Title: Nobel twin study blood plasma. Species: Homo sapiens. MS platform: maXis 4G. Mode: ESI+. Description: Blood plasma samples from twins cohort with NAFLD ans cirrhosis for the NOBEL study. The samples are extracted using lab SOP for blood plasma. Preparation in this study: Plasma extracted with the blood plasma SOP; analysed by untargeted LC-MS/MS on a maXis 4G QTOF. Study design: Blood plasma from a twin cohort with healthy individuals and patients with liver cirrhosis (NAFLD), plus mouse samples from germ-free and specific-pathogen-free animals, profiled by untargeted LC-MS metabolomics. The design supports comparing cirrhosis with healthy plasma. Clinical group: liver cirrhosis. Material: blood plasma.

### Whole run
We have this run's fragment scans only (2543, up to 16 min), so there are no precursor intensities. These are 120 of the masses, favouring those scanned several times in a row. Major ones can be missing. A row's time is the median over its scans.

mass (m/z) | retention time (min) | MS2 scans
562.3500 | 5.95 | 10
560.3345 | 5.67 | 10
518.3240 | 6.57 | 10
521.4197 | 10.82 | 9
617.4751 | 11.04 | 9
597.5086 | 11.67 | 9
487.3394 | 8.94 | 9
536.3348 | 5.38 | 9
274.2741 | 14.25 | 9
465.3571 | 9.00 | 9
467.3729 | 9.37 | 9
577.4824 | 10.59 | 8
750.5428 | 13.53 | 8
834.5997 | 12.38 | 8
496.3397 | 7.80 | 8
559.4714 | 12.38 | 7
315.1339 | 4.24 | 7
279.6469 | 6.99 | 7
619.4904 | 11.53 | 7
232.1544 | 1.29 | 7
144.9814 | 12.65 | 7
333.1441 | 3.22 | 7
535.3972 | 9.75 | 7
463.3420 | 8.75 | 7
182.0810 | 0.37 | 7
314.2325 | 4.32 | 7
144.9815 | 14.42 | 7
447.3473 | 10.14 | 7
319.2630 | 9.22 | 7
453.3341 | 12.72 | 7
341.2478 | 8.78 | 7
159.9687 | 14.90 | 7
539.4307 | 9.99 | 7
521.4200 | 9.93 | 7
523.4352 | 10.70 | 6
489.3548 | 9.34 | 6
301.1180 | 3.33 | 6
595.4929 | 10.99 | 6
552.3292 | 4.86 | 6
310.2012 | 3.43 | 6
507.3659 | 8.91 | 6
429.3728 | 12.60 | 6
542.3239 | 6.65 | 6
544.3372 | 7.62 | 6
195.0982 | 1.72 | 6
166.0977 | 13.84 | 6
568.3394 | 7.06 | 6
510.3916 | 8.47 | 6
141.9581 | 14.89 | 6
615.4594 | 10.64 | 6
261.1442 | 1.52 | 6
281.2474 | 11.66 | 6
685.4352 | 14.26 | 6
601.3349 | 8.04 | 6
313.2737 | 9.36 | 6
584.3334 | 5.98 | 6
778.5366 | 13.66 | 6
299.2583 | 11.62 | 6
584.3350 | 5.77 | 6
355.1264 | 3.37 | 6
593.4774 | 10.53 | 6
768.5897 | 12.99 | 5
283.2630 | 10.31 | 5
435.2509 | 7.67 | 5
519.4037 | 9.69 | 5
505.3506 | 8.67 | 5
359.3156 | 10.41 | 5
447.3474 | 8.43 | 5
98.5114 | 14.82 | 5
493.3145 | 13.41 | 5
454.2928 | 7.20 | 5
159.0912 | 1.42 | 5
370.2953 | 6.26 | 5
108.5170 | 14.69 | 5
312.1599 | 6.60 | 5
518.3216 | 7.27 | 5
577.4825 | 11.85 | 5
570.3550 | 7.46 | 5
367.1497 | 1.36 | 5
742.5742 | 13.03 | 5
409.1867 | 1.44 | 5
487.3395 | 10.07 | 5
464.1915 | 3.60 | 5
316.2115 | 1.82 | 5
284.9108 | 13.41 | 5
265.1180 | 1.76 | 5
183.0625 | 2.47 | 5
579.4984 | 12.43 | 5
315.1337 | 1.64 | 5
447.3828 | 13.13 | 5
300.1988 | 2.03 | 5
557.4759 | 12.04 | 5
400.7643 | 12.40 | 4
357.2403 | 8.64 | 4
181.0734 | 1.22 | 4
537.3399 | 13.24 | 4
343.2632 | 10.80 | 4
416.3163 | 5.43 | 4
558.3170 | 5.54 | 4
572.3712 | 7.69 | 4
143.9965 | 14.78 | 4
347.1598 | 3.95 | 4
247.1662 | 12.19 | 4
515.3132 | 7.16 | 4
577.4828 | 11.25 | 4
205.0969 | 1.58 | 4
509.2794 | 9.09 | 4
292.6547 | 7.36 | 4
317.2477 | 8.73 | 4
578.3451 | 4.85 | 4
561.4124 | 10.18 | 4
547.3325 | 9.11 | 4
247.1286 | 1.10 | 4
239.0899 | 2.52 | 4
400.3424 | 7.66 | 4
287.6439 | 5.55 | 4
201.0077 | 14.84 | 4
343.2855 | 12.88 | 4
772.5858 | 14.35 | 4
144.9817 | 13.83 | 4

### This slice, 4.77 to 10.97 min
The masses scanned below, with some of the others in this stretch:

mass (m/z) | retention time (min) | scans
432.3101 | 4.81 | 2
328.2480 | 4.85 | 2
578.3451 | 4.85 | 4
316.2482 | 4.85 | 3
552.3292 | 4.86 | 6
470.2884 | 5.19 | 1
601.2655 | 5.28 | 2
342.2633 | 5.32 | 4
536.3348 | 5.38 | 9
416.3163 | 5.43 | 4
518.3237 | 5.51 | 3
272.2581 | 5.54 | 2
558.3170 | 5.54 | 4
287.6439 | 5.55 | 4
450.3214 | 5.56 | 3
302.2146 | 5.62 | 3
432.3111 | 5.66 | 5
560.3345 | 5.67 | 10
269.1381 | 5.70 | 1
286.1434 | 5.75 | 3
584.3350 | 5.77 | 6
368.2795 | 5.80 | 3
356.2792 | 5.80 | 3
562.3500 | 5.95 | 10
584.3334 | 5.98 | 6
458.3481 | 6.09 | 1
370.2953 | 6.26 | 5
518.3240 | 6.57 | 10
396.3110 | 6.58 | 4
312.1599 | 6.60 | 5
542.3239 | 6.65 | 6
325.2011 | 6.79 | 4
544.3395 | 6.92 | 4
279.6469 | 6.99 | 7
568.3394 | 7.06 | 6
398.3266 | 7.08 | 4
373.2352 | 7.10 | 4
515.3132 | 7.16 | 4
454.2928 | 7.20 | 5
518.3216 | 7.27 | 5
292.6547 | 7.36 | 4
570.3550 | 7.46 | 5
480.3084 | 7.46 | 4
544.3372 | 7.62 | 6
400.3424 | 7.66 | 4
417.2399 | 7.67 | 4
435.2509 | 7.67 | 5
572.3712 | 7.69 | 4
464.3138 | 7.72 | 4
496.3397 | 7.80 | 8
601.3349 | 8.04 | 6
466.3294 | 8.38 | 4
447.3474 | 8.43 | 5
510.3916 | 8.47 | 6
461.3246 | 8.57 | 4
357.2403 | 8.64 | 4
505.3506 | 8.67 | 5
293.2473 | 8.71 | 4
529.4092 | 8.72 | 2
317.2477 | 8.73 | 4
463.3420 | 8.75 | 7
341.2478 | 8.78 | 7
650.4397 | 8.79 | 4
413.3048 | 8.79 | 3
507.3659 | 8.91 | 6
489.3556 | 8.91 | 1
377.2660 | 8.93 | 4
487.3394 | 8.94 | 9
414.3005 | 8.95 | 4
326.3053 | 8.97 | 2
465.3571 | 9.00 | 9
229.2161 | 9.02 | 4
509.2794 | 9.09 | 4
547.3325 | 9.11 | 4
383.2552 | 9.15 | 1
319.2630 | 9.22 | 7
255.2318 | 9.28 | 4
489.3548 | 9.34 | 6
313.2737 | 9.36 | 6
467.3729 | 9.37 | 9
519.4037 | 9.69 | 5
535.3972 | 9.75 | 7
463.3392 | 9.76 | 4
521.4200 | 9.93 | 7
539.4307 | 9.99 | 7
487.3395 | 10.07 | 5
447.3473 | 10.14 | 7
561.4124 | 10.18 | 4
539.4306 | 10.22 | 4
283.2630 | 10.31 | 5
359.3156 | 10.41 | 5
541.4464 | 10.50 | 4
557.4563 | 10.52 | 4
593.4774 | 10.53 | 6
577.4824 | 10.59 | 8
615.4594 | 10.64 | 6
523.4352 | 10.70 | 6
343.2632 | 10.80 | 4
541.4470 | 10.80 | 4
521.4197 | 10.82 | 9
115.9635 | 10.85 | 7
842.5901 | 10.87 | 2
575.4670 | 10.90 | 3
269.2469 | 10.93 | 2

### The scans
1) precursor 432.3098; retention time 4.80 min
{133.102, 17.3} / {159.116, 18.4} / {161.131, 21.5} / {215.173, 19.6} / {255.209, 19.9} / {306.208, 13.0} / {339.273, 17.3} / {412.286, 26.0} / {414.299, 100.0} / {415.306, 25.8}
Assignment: The ion is C26H42NO4+.
Peaks: m/z 415.306 C26H41NO3+• | m/z 414.299 C26H40NO3+ (H2O lost) | m/z 255.209 C19H27+ (C7H15NO4 lost) | m/z 161.131 C12H17+ | m/z 159.116 C12H15+

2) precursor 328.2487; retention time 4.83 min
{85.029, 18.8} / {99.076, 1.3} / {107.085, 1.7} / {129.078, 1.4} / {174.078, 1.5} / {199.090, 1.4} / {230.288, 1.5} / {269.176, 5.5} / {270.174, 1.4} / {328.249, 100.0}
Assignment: The ion is C18H34NO4+.
Peaks: m/z 328.249 C18H34NO4+ precursor | m/z 107.085 C8H11+ | m/z 85.029 C4H5O2+

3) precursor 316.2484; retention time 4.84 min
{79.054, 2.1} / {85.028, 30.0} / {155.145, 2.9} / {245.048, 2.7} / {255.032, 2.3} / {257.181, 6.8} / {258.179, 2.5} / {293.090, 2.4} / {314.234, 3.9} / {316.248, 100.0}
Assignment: The ion is C17H34NO4+.
Peaks: m/z 316.248 C17H34NO4+ precursor | m/z 85.028 C4H5O2+ | m/z 79.054 C6H7+

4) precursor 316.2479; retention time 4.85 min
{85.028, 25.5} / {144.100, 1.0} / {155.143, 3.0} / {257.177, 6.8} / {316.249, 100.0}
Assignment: The ion is C17H34NO4+.
Peaks: m/z 316.249 C17H34NO4+ precursor | m/z 155.143 C10H19O+ (C7H15NO3 lost) | m/z 85.028 C4H5O2+

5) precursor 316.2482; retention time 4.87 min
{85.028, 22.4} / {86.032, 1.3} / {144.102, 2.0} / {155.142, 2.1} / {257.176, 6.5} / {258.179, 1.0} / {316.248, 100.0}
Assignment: The ion is C17H34NO4+.
Peaks: m/z 316.248 C17H34NO4+ precursor | m/z 155.142 C10H19O+ (C7H15NO3 lost) | m/z 144.102 C7H14NO2+ (C10H20O2 lost) | m/z 85.028 C4H5O2+

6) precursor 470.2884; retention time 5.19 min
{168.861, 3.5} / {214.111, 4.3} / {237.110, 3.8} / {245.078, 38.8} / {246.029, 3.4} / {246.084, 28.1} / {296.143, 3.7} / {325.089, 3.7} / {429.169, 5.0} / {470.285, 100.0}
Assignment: The ion is C26H41NNaO5+. This ion alone may not settle the call.
Peaks: m/z 470.285 C26H41NNaO5+ precursor | m/z 245.078 C12H14NaO4+

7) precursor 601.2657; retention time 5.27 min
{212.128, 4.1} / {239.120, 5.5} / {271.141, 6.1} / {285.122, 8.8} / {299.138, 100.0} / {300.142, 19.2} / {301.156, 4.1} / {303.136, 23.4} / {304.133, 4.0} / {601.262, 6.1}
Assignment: The ion is C33H37N4O7+. Class: Tetrapyrroles and derivatives.
Peaks: m/z 601.262 C33H37N4O7+ precursor | m/z 299.138 C17H19N2O3+ | m/z 285.122 C16H17N2O3+

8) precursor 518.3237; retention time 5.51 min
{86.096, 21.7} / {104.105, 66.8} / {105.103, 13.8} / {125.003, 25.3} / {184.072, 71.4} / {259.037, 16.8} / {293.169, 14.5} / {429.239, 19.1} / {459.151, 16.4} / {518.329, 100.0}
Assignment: lysophosphatidylcholine; LPC 18:3; C26H48NO7P; [M+H]+.
Peaks: m/z 429.239 C22H38O6P+ (C4H11NO lost) | m/z 184.072 C5H15NO4P+ | m/z 86.096 C5H12N+

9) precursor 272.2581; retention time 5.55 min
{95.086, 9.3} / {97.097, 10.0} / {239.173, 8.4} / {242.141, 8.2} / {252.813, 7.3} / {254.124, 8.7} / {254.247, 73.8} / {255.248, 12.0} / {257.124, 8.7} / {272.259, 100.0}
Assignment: The ion is C16H34NO2+.
Peaks: m/z 272.259 C16H34NO2+ precursor | m/z 254.247 C16H32NO+ (H2O lost)
Chance of each structure for C16H33NO2 [M+H]+: 5% 3-dehydrohexadecasphinganine, CCCCCCCCCCCCCC(=O)C(N)CO | 5% 14-(dimethylamino)tetradecanoic acid, CN(C)CCCCCCCCCCCCCC(=O)O | 3% 2-hydroxyhexadecanamide, CCCCCCCCCCCCCCC(O)C(N)=O (in silico) | 87% something else

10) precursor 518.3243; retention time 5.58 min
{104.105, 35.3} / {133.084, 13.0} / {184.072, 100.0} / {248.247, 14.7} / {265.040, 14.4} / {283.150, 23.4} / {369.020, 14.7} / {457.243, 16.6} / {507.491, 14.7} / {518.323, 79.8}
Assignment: [M+H]+ of LPC 18:3, C26H48NO7P (rule-based lipid annotation). Double-bond position and branching are not determined.
Peaks: m/z 518.323 C26H49NO7P+ precursor | m/z 184.072 C5H15NO4P+

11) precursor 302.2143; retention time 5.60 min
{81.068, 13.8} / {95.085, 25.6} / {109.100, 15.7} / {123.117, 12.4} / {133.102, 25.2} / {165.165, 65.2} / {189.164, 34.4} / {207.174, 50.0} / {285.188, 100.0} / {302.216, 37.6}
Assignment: The ion is C16H32NO2S+.
Peaks: m/z 302.216 C16H32NO2S+ precursor | m/z 285.188 C16H29O2S+ (NH3 lost) | m/z 207.174 C14H23O+ | m/z 189.164 C14H21+ | m/z 123.117 C9H15+ (C7H17NO2S lost) | m/z 109.100 C8H13+ (C8H19NO2S lost) | m/z 95.085 C7H11+

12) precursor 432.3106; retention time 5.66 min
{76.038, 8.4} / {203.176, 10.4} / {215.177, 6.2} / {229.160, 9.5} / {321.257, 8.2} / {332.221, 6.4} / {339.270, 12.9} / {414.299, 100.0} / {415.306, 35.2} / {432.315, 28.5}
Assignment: The ion is C26H42NO4+.
Peaks: m/z 415.306 C26H41NO3+• | m/z 414.299 C26H40NO3+ (H2O lost) | m/z 332.221 C20H30NO3+ (C6H12O lost) | m/z 321.257 C24H33+ | m/z 76.038 C2H6NO2+

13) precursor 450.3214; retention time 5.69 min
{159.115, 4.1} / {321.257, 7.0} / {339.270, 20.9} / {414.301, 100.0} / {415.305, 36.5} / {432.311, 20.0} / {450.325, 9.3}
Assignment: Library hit: Glycoursodeoxycholic acid; C26H43NO5; [M+H]+; CC(CCC(=O)NCC(=O)O)C1CCC2C3C(O)CC4CC(O)CCC4(C)C3CCC12C.
Peaks: m/z 432.311 C26H42NO4+ (H2O lost) | m/z 321.257 C24H33+

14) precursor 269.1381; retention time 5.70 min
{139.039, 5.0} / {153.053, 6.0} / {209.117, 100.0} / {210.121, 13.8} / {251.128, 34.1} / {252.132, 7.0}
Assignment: The ion is C14H21O5+.
Peaks: m/z 251.128 C14H19O4+ (H2O lost) | m/z 209.117 C12H17O3+ (C2H4O2 lost) | m/z 153.053 C8H9O3+ (C6H12O2 lost)

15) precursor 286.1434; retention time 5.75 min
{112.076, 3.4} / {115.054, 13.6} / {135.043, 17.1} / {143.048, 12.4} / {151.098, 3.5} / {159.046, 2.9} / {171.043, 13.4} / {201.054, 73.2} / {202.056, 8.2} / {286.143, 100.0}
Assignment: Neutral formula C17H19NO3 ([M+H]+); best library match Piperine, SMILES C(=CC=CC(=O)N1CCCCC1)c1ccc2c(c1)OCO2.
Peaks: m/z 286.143 C17H20NO3+ precursor | m/z 201.054 C12H9O3+ from *C(=O)C=CC=Cc1ccc2c(c1)OCO2 | m/z 171.043 C11H7O2+ (C6H13NO lost) | m/z 143.048 C10H7O+ (C7H13NO2 lost) | m/z 135.043 C8H7O2+ (C9H13NO lost) | m/z 115.054 C9H7+ (C8H13NO3 lost) | m/z 112.076 C6H10NO+ from *C(=O)N1CCCCC1

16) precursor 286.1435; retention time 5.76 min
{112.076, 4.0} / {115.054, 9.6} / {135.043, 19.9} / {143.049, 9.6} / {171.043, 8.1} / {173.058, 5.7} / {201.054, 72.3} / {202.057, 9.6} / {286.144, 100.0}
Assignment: [M+H]+, C17H19NO3, O=C(C=CC=Cc1ccc2c(c1)OCO2)N1CCCCC1, Piperine [level 2].
Peaks: m/z 286.144 C17H20NO3+ precursor | m/z 201.054 C12H9O3+ from *C(=O)C=CC=Cc1ccc2c(c1)OCO2 | m/z 173.058 C11H9O2+ from *C=CC=Cc1ccc2c(c1)OCO2 | m/z 171.043 C11H7O2+ (C6H13NO lost) | m/z 143.049 C10H7O+ (C7H13NO2 lost) | m/z 135.043 C8H7O2+ (C9H13NO lost) | m/z 115.054 C9H7+ (C8H13NO3 lost) | m/z 112.076 C6H10NO+ from *C(=O)N1CCCCC1

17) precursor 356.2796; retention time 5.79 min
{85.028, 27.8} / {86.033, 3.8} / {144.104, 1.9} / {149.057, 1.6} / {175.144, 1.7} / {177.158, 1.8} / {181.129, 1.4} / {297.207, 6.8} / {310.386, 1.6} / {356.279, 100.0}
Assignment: The ion is C20H38NO4+. Class: Fatty Acyls.
Peaks: m/z 356.279 C20H38NO4+ precursor | m/z 85.028 C4H5O2+

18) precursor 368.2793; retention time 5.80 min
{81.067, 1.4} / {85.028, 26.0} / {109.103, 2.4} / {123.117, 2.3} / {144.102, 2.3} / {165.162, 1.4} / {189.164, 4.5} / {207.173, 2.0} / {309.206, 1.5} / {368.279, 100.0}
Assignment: Lipid: CAR 14:2 (C21H37NO4, [M+H]+). Double-bond position and branching are not determined.
Peaks: m/z 368.279 C21H38NO4+ precursor | m/z 309.206 C18H29O4+ (C3H9N lost) | m/z 207.173 C14H23O+ (C7H15NO3 lost) | m/z 189.164 C14H21+ (C7H17NO4 lost) | m/z 85.028 C4H5O2+

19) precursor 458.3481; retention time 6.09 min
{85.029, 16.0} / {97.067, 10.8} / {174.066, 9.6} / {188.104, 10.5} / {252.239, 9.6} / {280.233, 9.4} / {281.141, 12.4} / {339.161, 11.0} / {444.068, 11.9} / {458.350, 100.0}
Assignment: acylcarnitine; CAR 18:1;O2; C25H47NO6; [M+H]+.
Peaks: m/z 458.350 C25H48NO6+ precursor | m/z 174.066 C11H10O2+•

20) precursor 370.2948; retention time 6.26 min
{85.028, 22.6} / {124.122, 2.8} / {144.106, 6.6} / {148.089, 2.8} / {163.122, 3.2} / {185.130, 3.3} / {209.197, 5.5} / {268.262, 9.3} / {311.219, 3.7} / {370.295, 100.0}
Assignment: The ion is C21H40NO4+.
Peaks: m/z 370.295 C21H40NO4+ precursor | m/z 268.262 C17H34NO+ (C4H6O3 lost) | m/z 85.028 C4H5O2+

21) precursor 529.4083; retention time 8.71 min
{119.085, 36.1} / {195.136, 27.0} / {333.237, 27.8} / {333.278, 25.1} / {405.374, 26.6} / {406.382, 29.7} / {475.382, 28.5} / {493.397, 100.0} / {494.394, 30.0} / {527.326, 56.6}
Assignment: Best ion formula, uncertain: C30H57O7+. A better scan would help confirm this. Much of the strong signal is not assigned to this ion.

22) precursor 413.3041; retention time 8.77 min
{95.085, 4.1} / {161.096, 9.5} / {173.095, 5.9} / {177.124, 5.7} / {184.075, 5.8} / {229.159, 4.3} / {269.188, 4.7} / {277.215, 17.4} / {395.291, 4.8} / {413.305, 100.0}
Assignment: Neutral losses: H2O to 395.291. Fragments with one fitting formula: 95.085 C7H11+.

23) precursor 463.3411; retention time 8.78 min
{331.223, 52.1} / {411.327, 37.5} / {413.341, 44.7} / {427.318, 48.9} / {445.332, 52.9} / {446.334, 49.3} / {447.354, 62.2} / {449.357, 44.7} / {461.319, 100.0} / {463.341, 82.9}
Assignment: Best ion formula, uncertain: C28H47O5+. Much of the strong signal is not assigned to this ion.

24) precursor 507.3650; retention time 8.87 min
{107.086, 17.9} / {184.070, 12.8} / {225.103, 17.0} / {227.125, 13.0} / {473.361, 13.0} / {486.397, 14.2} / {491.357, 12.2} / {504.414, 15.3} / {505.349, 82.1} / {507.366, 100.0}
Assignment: Best ion formula, uncertain: C30H51O6+. A better scan would help confirm this.

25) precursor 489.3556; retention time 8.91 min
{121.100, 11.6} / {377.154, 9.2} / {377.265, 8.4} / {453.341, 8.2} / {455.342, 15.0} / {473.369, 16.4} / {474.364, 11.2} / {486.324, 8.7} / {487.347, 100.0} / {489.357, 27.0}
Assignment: Best ion formula, uncertain: C30H49O5+. A better scan would help confirm this.

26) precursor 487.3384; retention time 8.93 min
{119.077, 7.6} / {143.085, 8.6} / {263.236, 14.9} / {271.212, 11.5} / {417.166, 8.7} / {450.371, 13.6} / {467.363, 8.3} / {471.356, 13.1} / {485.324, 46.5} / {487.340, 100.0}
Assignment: Best ion formula, uncertain: C28H48NaO5+. This ion alone may not settle the call.

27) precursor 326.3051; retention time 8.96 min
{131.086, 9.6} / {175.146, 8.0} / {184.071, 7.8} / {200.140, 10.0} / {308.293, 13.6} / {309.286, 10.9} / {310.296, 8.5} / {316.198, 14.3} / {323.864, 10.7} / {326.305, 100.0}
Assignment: Neutral losses: H2O to 308.293.

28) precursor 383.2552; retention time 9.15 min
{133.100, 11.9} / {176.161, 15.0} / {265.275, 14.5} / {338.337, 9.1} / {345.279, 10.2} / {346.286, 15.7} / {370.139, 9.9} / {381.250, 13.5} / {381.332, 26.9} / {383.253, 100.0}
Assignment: Fragments with one fitting formula: 133.100 C10H13+.

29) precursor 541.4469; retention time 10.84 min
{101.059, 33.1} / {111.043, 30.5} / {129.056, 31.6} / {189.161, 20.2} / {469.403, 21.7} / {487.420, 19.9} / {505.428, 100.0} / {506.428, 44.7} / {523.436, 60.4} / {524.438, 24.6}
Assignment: Best ion formula, uncertain: C32H61O6+.

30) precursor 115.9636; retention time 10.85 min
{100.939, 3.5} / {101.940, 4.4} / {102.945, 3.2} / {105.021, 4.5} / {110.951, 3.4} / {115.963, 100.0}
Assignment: Likely inorganic or metal-containing ion.

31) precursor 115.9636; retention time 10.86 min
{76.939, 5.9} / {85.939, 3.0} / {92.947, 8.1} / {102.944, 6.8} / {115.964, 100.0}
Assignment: Likely inorganic or metal-containing ion.

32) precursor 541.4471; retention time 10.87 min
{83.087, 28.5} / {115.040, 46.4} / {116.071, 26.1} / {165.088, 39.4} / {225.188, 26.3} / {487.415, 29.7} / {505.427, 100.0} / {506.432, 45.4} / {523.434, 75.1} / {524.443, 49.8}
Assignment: The ion is C32H61O6+. A better scan would help confirm this.

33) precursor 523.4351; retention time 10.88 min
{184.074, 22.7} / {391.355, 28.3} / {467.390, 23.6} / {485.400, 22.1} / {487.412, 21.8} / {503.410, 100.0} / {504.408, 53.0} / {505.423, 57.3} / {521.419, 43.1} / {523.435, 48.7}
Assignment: Best ion formula, uncertain: C32H59O5+. A better scan would help confirm this.

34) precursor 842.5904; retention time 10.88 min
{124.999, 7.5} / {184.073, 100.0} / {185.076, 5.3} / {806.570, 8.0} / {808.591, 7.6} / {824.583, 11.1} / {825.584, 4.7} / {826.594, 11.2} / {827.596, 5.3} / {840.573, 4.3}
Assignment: Probably PC 38:4;O2, C46H84NO10P, as [M+H]+.
Peaks: m/z 184.073 C5H15NO4P+ | m/z 124.999 C2H6O4P+

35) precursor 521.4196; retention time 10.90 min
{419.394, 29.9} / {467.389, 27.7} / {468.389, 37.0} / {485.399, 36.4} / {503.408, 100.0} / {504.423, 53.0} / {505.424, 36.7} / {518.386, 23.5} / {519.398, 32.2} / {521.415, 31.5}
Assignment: Best ion formula, uncertain: C32H57O5+.

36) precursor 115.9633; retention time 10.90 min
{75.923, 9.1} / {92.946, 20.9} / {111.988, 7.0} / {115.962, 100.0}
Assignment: Likely inorganic or metal-containing ion. A better scan would help confirm this.

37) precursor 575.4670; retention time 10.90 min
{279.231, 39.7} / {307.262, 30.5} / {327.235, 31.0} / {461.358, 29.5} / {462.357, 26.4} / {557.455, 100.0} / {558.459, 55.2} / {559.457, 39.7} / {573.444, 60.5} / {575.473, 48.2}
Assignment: The ion is C36H63O5+.

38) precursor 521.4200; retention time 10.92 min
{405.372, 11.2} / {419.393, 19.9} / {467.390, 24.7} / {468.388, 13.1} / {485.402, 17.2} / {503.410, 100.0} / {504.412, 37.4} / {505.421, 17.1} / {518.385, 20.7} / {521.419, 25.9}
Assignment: Best ion formula, uncertain: C32H57O5+.

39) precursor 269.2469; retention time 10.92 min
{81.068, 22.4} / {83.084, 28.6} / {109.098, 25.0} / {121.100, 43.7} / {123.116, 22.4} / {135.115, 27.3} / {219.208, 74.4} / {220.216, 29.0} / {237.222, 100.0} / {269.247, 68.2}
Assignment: The ion is C17H33O2+.

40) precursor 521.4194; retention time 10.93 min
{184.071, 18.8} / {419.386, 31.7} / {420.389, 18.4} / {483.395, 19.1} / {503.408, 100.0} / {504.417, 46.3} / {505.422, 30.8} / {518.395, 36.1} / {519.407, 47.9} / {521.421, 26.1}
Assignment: Best ion formula, uncertain: C32H57O5+.
Peaks: m/z 521.421 C32H57O5+ precursor | m/z 504.417 C32H56O4+• | m/z 503.408 C32H55O4+ (H2O lost) | m/z 419.386 C28H51O2+ (C4H6O3 lost)

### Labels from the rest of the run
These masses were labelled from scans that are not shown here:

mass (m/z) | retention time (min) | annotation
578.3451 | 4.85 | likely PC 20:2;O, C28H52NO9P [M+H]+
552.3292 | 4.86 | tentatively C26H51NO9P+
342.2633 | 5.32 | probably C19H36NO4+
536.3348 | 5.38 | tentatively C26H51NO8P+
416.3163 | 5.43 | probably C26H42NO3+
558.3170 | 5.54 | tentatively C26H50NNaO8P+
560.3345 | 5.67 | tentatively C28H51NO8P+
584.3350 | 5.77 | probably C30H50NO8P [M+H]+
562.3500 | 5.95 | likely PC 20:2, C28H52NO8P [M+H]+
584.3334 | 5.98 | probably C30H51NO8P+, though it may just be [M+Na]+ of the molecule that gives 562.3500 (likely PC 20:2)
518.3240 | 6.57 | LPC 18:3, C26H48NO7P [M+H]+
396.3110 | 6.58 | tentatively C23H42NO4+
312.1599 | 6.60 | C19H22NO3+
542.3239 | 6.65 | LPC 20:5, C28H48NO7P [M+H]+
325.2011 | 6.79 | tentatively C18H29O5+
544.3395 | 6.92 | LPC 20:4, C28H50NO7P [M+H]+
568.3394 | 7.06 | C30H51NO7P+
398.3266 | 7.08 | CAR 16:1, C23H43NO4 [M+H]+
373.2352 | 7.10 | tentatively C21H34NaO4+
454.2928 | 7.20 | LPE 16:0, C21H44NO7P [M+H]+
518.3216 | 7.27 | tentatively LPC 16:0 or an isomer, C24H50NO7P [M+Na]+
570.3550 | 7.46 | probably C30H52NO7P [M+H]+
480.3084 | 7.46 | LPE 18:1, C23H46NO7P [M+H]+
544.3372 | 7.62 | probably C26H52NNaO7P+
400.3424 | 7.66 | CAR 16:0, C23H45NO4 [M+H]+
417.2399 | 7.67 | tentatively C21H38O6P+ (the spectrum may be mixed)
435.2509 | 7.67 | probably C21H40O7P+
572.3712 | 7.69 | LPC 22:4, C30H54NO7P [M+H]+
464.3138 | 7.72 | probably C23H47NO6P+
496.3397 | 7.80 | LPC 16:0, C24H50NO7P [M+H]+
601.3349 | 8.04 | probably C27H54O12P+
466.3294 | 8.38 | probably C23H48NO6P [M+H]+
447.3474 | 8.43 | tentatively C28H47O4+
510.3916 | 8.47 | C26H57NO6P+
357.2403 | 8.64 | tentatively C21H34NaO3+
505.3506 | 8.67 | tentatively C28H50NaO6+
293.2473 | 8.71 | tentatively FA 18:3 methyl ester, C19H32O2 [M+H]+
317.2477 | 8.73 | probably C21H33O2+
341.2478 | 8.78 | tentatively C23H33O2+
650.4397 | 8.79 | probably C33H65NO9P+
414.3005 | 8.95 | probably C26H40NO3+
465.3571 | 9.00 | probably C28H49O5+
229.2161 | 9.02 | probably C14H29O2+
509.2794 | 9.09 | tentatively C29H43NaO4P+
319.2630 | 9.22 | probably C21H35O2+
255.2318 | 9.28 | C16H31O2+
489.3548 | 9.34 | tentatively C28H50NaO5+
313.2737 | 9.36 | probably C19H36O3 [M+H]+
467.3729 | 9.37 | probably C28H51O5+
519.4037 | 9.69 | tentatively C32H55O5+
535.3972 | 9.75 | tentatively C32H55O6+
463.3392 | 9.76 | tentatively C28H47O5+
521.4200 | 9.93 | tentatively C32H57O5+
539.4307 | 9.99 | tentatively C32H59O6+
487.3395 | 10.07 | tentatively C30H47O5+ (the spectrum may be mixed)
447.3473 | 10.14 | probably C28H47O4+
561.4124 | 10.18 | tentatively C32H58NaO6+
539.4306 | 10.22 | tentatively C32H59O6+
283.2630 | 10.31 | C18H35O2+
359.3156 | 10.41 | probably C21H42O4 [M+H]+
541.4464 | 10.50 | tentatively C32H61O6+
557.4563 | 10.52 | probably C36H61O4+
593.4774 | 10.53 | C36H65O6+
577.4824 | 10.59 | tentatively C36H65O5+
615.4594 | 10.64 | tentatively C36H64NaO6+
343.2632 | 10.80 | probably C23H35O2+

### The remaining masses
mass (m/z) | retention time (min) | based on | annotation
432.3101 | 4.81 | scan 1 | C26H42NO4+
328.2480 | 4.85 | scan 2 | C18H34NO4+
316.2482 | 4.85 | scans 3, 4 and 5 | C17H34NO4+
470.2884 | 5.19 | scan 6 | probably C26H41NNaO5+
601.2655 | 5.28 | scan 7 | C33H37N4O7+
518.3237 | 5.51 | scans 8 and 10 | LPC 18:3, C26H48NO7P [M+H]+
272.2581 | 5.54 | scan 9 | C16H34NO2+
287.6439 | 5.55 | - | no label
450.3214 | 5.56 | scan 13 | putatively Glycoursodeoxycholic acid, C26H43NO5 [M+H]+
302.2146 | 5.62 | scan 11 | C16H32NO2S+
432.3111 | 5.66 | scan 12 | C26H42NO4+
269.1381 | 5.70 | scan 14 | C14H21O5+
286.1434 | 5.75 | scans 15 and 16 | putatively Piperine, C17H19NO3 [M+H]+
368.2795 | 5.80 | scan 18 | CAR 14:2, C21H37NO4 [M+H]+
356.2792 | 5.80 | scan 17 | C20H38NO4+
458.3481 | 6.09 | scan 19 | CAR 18:1;O2, C25H47NO6 [M+H]+
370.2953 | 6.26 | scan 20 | C21H40NO4+
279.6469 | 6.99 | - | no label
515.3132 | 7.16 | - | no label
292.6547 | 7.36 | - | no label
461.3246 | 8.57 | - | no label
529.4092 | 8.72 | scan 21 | tentatively C30H57O7+ (the spectrum may be mixed)
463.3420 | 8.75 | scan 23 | tentatively C28H47O5+ (the spectrum may be mixed)
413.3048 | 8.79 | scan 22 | no label
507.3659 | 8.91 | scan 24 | tentatively C30H51O6+
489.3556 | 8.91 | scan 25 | tentatively C30H49O5+
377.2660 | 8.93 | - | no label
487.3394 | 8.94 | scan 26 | tentatively C28H48NaO5+
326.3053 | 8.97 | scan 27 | no label
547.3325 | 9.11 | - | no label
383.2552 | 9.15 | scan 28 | no label
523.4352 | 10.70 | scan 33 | tentatively C32H59O5+
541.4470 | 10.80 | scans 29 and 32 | tentatively C32H61O6+
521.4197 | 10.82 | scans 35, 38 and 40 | tentatively C32H57O5+
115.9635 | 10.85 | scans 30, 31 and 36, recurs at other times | probably an inorganic or metal-containing ion (perhaps background, or a peak's tail)
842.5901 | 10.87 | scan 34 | likely PC 38:4;O2, C46H84NO10P [M+H]+
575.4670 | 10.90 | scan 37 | probably C36H63O5+
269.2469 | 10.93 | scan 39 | probably C17H33O2+